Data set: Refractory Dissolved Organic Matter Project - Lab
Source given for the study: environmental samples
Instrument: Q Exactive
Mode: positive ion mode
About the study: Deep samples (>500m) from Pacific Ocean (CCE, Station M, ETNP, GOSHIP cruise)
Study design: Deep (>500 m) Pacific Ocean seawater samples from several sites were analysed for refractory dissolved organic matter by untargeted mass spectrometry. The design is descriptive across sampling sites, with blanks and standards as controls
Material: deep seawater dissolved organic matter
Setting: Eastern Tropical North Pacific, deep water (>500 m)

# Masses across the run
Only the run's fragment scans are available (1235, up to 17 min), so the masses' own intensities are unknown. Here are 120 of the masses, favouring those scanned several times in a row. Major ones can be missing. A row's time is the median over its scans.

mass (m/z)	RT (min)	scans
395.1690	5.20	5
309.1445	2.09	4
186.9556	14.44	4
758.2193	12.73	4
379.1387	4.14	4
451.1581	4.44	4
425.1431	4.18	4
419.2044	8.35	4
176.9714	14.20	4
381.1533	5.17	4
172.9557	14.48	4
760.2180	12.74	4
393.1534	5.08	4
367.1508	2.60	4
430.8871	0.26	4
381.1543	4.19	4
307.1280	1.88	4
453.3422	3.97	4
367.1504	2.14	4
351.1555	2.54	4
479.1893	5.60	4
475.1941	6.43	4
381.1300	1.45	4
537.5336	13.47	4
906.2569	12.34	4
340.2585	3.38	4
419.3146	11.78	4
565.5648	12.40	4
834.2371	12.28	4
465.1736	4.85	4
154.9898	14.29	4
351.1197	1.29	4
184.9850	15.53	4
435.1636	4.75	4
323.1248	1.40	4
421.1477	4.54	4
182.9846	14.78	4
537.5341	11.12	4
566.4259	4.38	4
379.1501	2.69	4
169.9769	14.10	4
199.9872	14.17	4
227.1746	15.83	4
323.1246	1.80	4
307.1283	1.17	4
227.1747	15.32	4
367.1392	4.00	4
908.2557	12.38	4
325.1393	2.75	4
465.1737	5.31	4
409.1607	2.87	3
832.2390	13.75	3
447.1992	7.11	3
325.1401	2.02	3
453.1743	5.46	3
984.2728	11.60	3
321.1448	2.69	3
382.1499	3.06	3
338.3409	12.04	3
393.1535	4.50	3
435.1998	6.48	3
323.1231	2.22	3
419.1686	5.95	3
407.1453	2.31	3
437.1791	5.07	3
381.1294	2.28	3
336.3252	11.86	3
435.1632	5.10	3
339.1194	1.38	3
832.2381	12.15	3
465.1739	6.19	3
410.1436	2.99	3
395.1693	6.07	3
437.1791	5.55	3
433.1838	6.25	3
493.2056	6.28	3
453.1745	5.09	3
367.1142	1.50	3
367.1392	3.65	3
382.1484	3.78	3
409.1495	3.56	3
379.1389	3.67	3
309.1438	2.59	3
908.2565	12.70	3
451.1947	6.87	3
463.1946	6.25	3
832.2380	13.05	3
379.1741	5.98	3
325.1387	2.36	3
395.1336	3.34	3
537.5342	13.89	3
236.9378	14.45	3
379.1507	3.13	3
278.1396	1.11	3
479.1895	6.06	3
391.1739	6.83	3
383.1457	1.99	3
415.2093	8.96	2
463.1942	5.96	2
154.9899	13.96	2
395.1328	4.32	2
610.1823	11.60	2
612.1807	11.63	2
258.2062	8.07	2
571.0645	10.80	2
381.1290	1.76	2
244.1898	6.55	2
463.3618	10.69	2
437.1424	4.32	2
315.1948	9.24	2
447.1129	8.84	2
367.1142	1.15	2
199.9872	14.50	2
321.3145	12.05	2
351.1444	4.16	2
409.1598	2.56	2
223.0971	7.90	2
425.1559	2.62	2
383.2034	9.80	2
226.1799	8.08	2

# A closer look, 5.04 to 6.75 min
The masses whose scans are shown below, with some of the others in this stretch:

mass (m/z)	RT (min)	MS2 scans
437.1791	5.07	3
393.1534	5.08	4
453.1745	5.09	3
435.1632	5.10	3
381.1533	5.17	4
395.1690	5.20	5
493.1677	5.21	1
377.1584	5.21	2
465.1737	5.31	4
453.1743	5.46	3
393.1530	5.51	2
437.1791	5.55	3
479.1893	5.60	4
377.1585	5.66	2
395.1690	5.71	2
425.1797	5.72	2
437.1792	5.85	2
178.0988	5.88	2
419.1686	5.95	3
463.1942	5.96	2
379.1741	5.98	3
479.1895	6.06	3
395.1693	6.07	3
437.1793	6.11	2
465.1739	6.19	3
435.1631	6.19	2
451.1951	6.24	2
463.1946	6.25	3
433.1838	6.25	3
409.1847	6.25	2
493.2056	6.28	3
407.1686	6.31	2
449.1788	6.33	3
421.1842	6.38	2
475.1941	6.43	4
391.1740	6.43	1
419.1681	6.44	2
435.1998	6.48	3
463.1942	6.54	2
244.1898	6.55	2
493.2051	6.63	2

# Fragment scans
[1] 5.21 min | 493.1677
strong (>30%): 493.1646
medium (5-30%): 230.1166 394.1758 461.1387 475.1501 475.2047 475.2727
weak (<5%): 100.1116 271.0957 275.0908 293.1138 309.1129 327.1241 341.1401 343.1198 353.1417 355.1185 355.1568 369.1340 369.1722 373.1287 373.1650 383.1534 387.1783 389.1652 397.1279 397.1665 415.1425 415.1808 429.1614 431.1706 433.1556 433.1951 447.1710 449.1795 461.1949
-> Fragments with one fitting formula: 100.1116 C6H14N+.

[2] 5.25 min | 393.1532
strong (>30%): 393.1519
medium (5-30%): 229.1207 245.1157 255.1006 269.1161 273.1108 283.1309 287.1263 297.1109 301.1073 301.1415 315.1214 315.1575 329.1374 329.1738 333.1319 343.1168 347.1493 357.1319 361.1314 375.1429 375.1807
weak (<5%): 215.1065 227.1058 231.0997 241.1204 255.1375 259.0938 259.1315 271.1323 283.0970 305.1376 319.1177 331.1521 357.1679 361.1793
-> C20H25O8+; most likely C20H24O8 as [M+H]+. No structure assigned.
Peak formulas, by exact mass: 393.1519 = C20H25O8+ (precursor); 375.1429 = C20H23O7+ loss of H2O; 357.1319 = C20H21O6+ loss of 2 H2O; 343.1168 = C19H19O6+; 333.1319 = C18H21O6+ loss of C2H4O2; 331.1521 = C19H23O5+ loss of CH2O3; 329.1374 = C19H21O5+ loss of CH2O2 + H2O; 315.1575 = C19H23O4+ loss of CH2O4; 315.1214 = C18H19O5+ loss of C2H6O3; 305.1376 = C17H21O5+ loss of C3H4O3; 301.1415 = C18H21O4+ loss of C2H4O4; 297.1109 = C18H17O4+; 287.1263 = C17H19O4+ loss of C3H6O4; 283.1309 = C18H19O3+ loss of C2H6O5; 273.1108 = C16H17O4+ loss of C4H8O4; 271.1323 = C17H19O3+ loss of C3H6O5; 269.1161 = C17H17O3+ loss of C3H8O5; 259.1315 = C16H19O3+ loss of C4H6O5; 255.1375 = C17H19O2+ loss of C3H6O6; 255.1006 = C16H15O3+ loss of C4H10O5; 245.1157 = C15H17O3+ loss of C5H8O5; 241.1204 = C16H17O2+ loss of C4H8O6; 231.0997 = C14H15O3+ loss of C6H10O5; 229.1207 = C15H17O2+ loss of C5H8O6; 227.1058 = C15H15O2+ loss of C5H10O6; 215.1065 = C14H15O2+ loss of C6H10O6

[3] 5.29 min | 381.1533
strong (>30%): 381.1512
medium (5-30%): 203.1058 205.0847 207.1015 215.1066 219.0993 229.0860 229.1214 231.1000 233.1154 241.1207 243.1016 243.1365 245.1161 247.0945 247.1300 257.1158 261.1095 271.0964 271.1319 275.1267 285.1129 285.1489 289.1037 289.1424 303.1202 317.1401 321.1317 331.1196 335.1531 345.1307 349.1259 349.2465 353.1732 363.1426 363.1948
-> C19H25O8+; most likely C19H24O8 as [M+H]+. No structure assigned.
Peak formulas, by exact mass: 381.1512 = C19H25O8+ (precursor); 363.1426 = C19H23O7+ loss of H2O; 349.1259 = C18H21O7+ loss of CH4O; 345.1307 = C19H21O6+ loss of 2 H2O; 321.1317 = C17H21O6+ loss of C2H4O2; 303.1202 = C17H19O5+ loss of C2H6O3; 289.1424 = C17H21O4+ loss of C2H4O4; 275.1267 = C16H19O4+ loss of C3H6O4; 271.1319 = C17H19O3+ loss of C2H6O5; 271.0964 = C16H15O4+; 257.1158 = C16H17O3+ loss of C3H8O5; 247.0945 = C14H15O4+ loss of C5H10O4; 245.1161 = C15H17O3+ loss of C4H8O5; 243.1365 = C16H19O2+ loss of C3H6O6; 241.1207 = C16H17O2+ loss of C3H8O6; 233.1154 = C14H17O3+ loss of C5H8O5; 231.1000 = C14H15O3+ loss of C5H10O5; 229.1214 = C15H17O2+ loss of C4H8O6; 215.1066 = C14H15O2+ loss of C5H10O6; 207.1015 = C12H15O3+ loss of C7H10O5; 205.0847 = C12H13O3+ loss of C7H12O5; 203.1058 = C13H15O2+ loss of C6H10O6

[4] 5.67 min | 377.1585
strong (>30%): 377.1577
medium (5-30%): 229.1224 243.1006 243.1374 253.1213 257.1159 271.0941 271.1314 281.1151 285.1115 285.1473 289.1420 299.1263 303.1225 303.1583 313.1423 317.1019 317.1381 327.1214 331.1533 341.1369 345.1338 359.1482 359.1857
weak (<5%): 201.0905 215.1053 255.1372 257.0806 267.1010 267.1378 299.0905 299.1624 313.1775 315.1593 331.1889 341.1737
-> The ion is C20H25O7+.
Peak formulas, by exact mass: 377.1577 = C20H25O7+ (precursor); 359.1482 = C20H23O6+ loss of H2O; 341.1369 = C20H21O5+ loss of 2 H2O; 331.1533 = C19H23O5+ loss of CH2O2; 327.1214 = C19H19O5+; 317.1381 = C18H21O5+ loss of C2H4O2; 317.1019 = C17H17O6+ loss of C3H8O; 313.1423 = C19H21O4+ loss of CH2O2 + H2O; 303.1583 = C18H23O4+ loss of C2H2O3; 303.1225 = C17H19O5+ loss of C3H6O2; 299.1624 = C19H23O3+ loss of CH2O4; 299.1263 = C18H19O4+ loss of C2H6O3; 299.0905 = C17H15O5+; 289.1420 = C17H21O4+ loss of C3H4O3; 285.1473 = C18H21O3+ loss of C2H4O4; 285.1115 = C17H17O4+ loss of C3H8O3; 281.1151 = C18H17O3+; 271.1314 = C17H19O3+ loss of C3H6O4; 267.1378 = C18H19O2+ loss of C2H6O5; 267.1010 = C17H15O3+; 257.1159 = C16H17O3+ loss of C4H8O4; 257.0806 = C15H13O4+ loss of C5H12O3; 255.1372 = C17H19O2+ loss of C3H6O5; 253.1213 = C17H17O2+ loss of C3H8O5; 243.1374 = C16H19O2+ loss of C4H6O5; 243.1006 = C15H15O3+ loss of C5H10O4; 215.1053 = C14H15O2+ loss of C6H10O5; 201.0905 = C13H13O2+ loss of C7H12O5

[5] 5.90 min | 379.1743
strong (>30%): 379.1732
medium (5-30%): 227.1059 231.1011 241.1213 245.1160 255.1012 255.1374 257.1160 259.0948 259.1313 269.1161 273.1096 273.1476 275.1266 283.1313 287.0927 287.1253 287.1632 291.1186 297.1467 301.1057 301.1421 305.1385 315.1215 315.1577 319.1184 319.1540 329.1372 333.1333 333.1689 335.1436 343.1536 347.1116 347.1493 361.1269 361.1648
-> C20H27O7+; most likely C20H26O7 as [M+H]+. No structure assigned.
Peak formulas, by exact mass: 379.1732 = C20H27O7+ (precursor); 343.1536 = C20H23O5+ loss of 2 H2O; 333.1689 = C19H25O5+ loss of CH2O2; 329.1372 = C19H21O5+; 315.1577 = C19H23O4+ loss of CH2O2 + H2O; 315.1215 = C18H19O5+; 301.1421 = C18H21O4+ loss of C2H6O3; 301.1057 = C17H17O5+; 297.1467 = C19H21O3+; 287.1632 = C18H23O3+ loss of C2H4O4; 287.1253 = C17H19O4+ loss of C3H8O3; 283.1313 = C18H19O3+; 275.1266 = C16H19O4+ loss of C4H8O3; 273.1476 = C17H21O3+ loss of C3H6O4; 269.1161 = C17H17O3+; 259.1313 = C16H19O3+ loss of C4H8O4; 259.0948 = C15H15O4+ loss of C5H12O3; 257.1160 = C16H17O3+ loss of C4H10O4; 255.1374 = C17H19O2+ loss of C3H8O5; 245.1160 = C15H17O3+ loss of C5H10O4; 241.1213 = C16H17O2+ loss of C4H10O5; 231.1011 = C14H15O3+ loss of C6H12O4; 227.1059 = C15H15O2+ loss of C5H12O5

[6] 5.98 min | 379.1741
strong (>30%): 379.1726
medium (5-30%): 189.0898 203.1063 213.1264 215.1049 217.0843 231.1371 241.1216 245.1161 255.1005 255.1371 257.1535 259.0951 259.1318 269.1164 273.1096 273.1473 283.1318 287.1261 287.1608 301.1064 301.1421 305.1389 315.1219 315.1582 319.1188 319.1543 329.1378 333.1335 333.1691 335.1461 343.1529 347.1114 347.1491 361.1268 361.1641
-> C20H27O7+; most likely C20H26O7 as [M+H]+. No structure assigned.
Peak formulas, by exact mass: 379.1726 = C20H27O7+ (precursor); 361.1641 = C20H25O6+ loss of H2O; 343.1529 = C20H23O5+ loss of 2 H2O; 335.1461 = C18H23O6+ loss of C2H4O; 333.1691 = C19H25O5+ loss of CH2O2; 329.1378 = C19H21O5+; 315.1582 = C19H23O4+ loss of CH2O2 + H2O; 315.1219 = C18H19O5+; 301.1421 = C18H21O4+ loss of C2H6O3; 301.1064 = C17H17O5+; 287.1261 = C17H19O4+ loss of C3H8O3; 283.1318 = C18H19O3+; 273.1473 = C17H21O3+ loss of C3H6O4; 269.1164 = C17H17O3+; 259.1318 = C16H19O3+ loss of C4H8O4; 259.0951 = C15H15O4+ loss of C5H12O3; 257.1535 = C17H21O2+ loss of C3H6O5; 255.1371 = C17H19O2+ loss of C3H8O5; 245.1161 = C15H17O3+ loss of C5H10O4; 241.1216 = C16H17O2+ loss of C4H10O5; 231.1371 = C15H19O2+ loss of C5H8O5; 217.0843 = C13H13O3+ loss of C7H14O4; 215.1049 = C14H15O2+ loss of C6H12O5; 213.1264 = C15H17O+ loss of C5H10O6; 203.1063 = C13H15O2+ loss of C7H12O5; 189.0898 = C12H13O2+ loss of C8H14O5

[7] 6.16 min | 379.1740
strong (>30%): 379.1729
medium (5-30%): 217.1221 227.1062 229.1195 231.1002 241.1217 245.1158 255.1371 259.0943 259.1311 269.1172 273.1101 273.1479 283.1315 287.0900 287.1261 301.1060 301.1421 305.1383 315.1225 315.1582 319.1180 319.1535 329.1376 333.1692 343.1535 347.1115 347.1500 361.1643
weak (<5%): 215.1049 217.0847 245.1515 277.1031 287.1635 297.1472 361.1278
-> C20H27O7+; most likely C20H26O7 as [M+H]+. No structure assigned.
Peak formulas, by exact mass: 379.1729 = C20H27O7+ (precursor); 361.1643 = C20H25O6+ loss of H2O; 343.1535 = C20H23O5+ loss of 2 H2O; 333.1692 = C19H25O5+ loss of CH2O2; 329.1376 = C19H21O5+; 319.1535 = C18H23O5+ loss of C2H4O2; 315.1582 = C19H23O4+ loss of CH2O2 + H2O; 315.1225 = C18H19O5+; 305.1383 = C17H21O5+ loss of C3H6O2; 301.1421 = C18H21O4+ loss of C2H6O3; 301.1060 = C17H17O5+; 297.1472 = C19H21O3+; 287.1635 = C18H23O3+ loss of C2H4O4; 287.1261 = C17H19O4+ loss of C3H8O3; 283.1315 = C18H19O3+; 273.1479 = C17H21O3+ loss of C3H6O4; 273.1101 = C16H17O4+ loss of C4H10O3; 269.1172 = C17H17O3+; 259.1311 = C16H19O3+ loss of C4H8O4; 255.1371 = C17H19O2+ loss of C3H8O5; 245.1515 = C16H21O2+ loss of C4H6O5; 245.1158 = C15H17O3+ loss of C5H10O4; 241.1217 = C16H17O2+ loss of C4H10O5; 231.1002 = C14H15O3+ loss of C6H12O4; 227.1062 = C15H15O2+ loss of C5H12O5; 217.1221 = C14H17O2+ loss of C6H10O5; 217.0847 = C13H13O3+ loss of C7H14O4; 215.1049 = C14H15O2+ loss of C6H12O5

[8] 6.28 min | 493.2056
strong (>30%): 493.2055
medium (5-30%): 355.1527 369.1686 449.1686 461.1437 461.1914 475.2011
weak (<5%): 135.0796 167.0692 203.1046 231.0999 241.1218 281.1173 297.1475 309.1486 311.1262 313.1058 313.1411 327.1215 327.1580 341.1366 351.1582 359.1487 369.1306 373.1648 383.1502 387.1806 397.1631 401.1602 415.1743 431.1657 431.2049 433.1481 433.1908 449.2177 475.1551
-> Ion formula probably C25H33O10+.
Peak formulas, by exact mass: 493.2055 = C25H33O10+ (precursor); 433.1481 = C22H25O9+ loss of C3H8O; 431.2049 = C24H31O7+ loss of CH2O3; 415.1743 = C23H27O7+ loss of C2H6O3; 397.1631 = C23H25O6+; 369.1686 = C22H25O5+ loss of C3H8O5; 359.1487 = C20H23O6+ loss of C5H10O4; 355.1527 = C21H23O5+ loss of C4H10O5; 351.1582 = C22H23O4+; 341.1366 = C20H21O5+ loss of C5H12O5; 327.1580 = C20H23O4+ loss of C5H10O6; 327.1215 = C19H19O5+ loss of C6H14O5; 313.1411 = C19H21O4+ loss of C6H12O6; 313.1058 = C18H17O5+ loss of C7H16O5; 311.1262 = C19H19O4+ loss of C6H14O6; 297.1475 = C19H21O3+ loss of C6H12O7; 241.1218 = C16H17O2+; 231.0999 = C14H15O3+; 167.0692 = C9H11O3+; 135.0796 = C9H11O+

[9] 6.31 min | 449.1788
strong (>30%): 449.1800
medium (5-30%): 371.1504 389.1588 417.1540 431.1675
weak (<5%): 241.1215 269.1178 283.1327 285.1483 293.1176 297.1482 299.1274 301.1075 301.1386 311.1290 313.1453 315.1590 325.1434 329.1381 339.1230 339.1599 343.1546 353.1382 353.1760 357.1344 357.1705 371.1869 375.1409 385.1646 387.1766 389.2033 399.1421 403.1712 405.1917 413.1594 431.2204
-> The ion is C23H29O9+. A better scan would help confirm this.

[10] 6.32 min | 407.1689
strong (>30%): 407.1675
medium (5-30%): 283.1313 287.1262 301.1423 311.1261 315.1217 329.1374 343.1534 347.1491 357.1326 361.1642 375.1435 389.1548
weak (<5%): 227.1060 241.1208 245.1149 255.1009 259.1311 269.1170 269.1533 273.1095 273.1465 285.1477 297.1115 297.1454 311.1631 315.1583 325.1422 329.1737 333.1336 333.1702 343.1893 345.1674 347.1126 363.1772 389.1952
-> C21H27O8+; most likely C21H26O8 as [M+H]+. No structure assigned.
Peak formulas, by exact mass: 407.1675 = C21H27O8+ (precursor); 375.1435 = C20H23O7+ loss of CH4O; 363.1772 = C20H27O6+ loss of CO2; 361.1642 = C20H25O6+ loss of CH2O2; 357.1326 = C20H21O6+; 345.1674 = C20H25O5+ loss of CH2O3; 343.1534 = C20H23O5+ loss of CH2O2 + H2O; 329.1737 = C20H25O4+ loss of CH2O4; 329.1374 = C19H21O5+ loss of C2H6O3; 325.1422 = C20H21O4+; 315.1583 = C19H23O4+ loss of C2H4O4; 315.1217 = C18H19O5+ loss of C3H8O3; 311.1631 = C20H23O3+ loss of CH4O5; 311.1261 = C19H19O4+; 301.1423 = C18H21O4+ loss of C3H6O4; 297.1115 = C18H17O4+; 287.1262 = C17H19O4+ loss of C4H8O4; 285.1477 = C18H21O3+ loss of C3H6O5; 283.1313 = C18H19O3+ loss of C3H8O5; 273.1465 = C17H21O3+ loss of C4H6O5; 269.1533 = C18H21O2+ loss of C3H6O6; 269.1170 = C17H17O3+ loss of C4H10O5; 259.1311 = C16H19O3+ loss of C5H8O5; 255.1009 = C16H15O3+ loss of C5H12O5; 241.1208 = C16H17O2+ loss of C5H10O6; 227.1060 = C15H15O2+ loss of C6H12O6

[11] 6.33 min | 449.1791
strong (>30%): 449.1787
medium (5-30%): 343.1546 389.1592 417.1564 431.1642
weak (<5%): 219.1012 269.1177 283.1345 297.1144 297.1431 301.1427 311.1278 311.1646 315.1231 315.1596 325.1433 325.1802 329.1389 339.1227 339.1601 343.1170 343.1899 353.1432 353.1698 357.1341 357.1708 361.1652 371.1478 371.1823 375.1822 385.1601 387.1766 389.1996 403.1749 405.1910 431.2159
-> The ion is C23H29O9+. A better scan would help confirm this.

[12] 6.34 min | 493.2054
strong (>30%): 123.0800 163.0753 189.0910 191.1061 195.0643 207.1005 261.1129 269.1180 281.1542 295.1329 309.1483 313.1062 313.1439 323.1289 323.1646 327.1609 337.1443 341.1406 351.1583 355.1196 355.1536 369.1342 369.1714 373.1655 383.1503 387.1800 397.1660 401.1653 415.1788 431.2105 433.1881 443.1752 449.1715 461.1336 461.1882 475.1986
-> Ion formula probably C25H33O10+. A better scan would help confirm this.

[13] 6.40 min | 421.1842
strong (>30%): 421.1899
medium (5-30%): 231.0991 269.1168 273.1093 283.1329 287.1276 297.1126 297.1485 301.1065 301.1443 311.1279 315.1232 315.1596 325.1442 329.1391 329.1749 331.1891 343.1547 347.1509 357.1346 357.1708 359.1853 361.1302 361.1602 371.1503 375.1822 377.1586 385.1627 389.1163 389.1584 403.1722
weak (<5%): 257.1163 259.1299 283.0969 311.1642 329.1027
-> Losses from the precursor: H2O to 403.1722, CH4O to 389.1584, 2 H2O to 385.1627, C6H10O5 to 259.1299.

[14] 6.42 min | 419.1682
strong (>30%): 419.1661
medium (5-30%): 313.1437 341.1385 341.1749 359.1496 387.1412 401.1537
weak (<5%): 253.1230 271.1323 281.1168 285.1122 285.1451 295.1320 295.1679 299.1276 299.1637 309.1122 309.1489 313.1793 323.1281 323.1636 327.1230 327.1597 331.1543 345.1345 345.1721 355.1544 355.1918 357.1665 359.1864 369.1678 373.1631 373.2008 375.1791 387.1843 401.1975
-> Ion formula probably C22H27O8+.

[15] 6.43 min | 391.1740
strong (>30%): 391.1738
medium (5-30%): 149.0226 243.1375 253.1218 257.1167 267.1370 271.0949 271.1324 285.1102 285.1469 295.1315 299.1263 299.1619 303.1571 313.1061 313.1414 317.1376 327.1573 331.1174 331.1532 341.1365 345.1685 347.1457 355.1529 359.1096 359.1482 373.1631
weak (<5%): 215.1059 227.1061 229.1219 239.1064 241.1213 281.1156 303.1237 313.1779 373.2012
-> The ion is C21H27O7+.
Peak formulas, by exact mass: 391.1738 = C21H27O7+ (precursor); 373.1631 = C21H25O6+ loss of H2O; 359.1482 = C20H23O6+ loss of CH4O; 355.1529 = C21H23O5+ loss of 2 H2O; 345.1685 = C20H25O5+ loss of CH2O2; 341.1365 = C20H21O5+; 331.1532 = C19H23O5+ loss of C2H4O2; 331.1174 = C18H19O6+ loss of C3H8O; 327.1573 = C20H23O4+ loss of CH2O2 + H2O; 317.1376 = C18H21O5+ loss of C3H6O2; 313.1779 = C20H25O3+ loss of CH2O4; 313.1414 = C19H21O4+ loss of C2H6O3; 313.1061 = C18H17O5+; 303.1571 = C18H23O4+ loss of C3H4O3; 299.1619 = C19H23O3+ loss of C2H4O4; 299.1263 = C18H19O4+ loss of C3H8O3; 295.1315 = C19H19O3+; 285.1469 = C18H21O3+ loss of C3H6O4; 285.1102 = C17H17O4+ loss of C4H10O3; 281.1156 = C18H17O3+; 271.1324 = C17H19O3+ loss of C4H8O4; 271.0949 = C16H15O4+ loss of C5H12O3; 267.1370 = C18H19O2+ loss of C3H8O5; 257.1167 = C16H17O3+ loss of C5H10O4; 253.1218 = C17H17O2+ loss of C4H10O5; 243.1375 = C16H19O2+ loss of C5H8O5; 241.1213 = C16H17O2+ loss of C5H10O5; 239.1064 = C16H15O2+ loss of C5H12O5; 229.1219 = C15H17O2+ loss of C6H10O5; 227.1061 = C15H15O2+ loss of C6H12O5; 215.1059 = C14H15O2+ loss of C7H12O5; 149.0226 = C8H5O3+

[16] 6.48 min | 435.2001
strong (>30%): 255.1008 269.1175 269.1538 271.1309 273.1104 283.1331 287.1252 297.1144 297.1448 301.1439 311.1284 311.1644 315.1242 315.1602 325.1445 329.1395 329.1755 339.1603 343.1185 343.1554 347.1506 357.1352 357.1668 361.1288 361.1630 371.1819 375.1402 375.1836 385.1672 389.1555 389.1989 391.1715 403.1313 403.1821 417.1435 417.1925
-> Ion formula probably C23H31O8+. A better scan would help confirm this.

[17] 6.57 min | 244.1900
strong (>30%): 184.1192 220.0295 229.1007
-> The ion is C13H26NO3+. A better scan would help confirm this.

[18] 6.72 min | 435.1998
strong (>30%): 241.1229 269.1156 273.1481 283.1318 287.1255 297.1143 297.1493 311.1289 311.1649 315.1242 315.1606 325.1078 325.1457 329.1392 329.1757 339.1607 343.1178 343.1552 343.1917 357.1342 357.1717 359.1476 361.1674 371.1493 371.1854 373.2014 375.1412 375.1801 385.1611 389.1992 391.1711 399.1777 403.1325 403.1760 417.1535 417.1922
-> The ion is C23H31O8+. A better scan would help confirm this.

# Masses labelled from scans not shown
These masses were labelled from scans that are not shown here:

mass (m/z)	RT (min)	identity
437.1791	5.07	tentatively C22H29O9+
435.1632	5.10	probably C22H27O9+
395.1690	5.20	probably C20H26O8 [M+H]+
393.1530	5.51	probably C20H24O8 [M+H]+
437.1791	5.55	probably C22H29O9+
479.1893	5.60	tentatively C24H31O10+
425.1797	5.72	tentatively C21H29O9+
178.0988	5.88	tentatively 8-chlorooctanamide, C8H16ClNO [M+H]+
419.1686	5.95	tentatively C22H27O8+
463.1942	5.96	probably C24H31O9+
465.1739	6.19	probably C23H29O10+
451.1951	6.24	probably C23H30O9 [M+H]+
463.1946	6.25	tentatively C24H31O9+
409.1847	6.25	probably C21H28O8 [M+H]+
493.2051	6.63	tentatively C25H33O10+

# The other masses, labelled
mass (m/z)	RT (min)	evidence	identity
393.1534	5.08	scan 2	probably C20H24O8 [M+H]+
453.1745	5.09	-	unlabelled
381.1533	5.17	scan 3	probably C19H24O8 [M+H]+
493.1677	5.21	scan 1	unlabelled
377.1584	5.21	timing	probably [M+H-H2O]+ of the molecule that gives 395.1690 (C20H26O8)
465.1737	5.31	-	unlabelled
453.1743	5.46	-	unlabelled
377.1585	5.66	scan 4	C20H25O7+
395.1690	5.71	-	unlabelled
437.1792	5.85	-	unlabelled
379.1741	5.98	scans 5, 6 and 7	probably C20H26O7 [M+H]+
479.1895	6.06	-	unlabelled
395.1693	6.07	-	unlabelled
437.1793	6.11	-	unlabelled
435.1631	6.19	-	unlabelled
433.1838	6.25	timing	probably [M+H-H2O]+ of the molecule that gives 451.1951 (C23H30O9)
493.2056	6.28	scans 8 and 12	tentatively C25H33O10+
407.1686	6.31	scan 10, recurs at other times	probably C21H26O8 [M+H]+ (perhaps background, or a peak's tail)
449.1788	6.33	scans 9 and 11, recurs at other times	probably C23H29O9+ (perhaps background, or a peak's tail)
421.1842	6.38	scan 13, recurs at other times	unlabelled (perhaps background, or a peak's tail)
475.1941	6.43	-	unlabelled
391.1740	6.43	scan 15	C21H27O7+
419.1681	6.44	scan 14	tentatively C22H27O8+
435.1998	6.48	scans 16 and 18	tentatively C23H31O8+
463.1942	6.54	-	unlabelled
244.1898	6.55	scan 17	probably C13H26NO3+

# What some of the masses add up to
- At 5.20 min, 2 masses probably come from one molecule, C20H26O8: 395.1690 [M+H]+ and 377.1584 [M+H-H2O]+.
- At 6.24 min, 2 masses probably come from one molecule, C23H30O9: 451.1951 [M+H]+ and 433.1838 [M+H-H2O]+.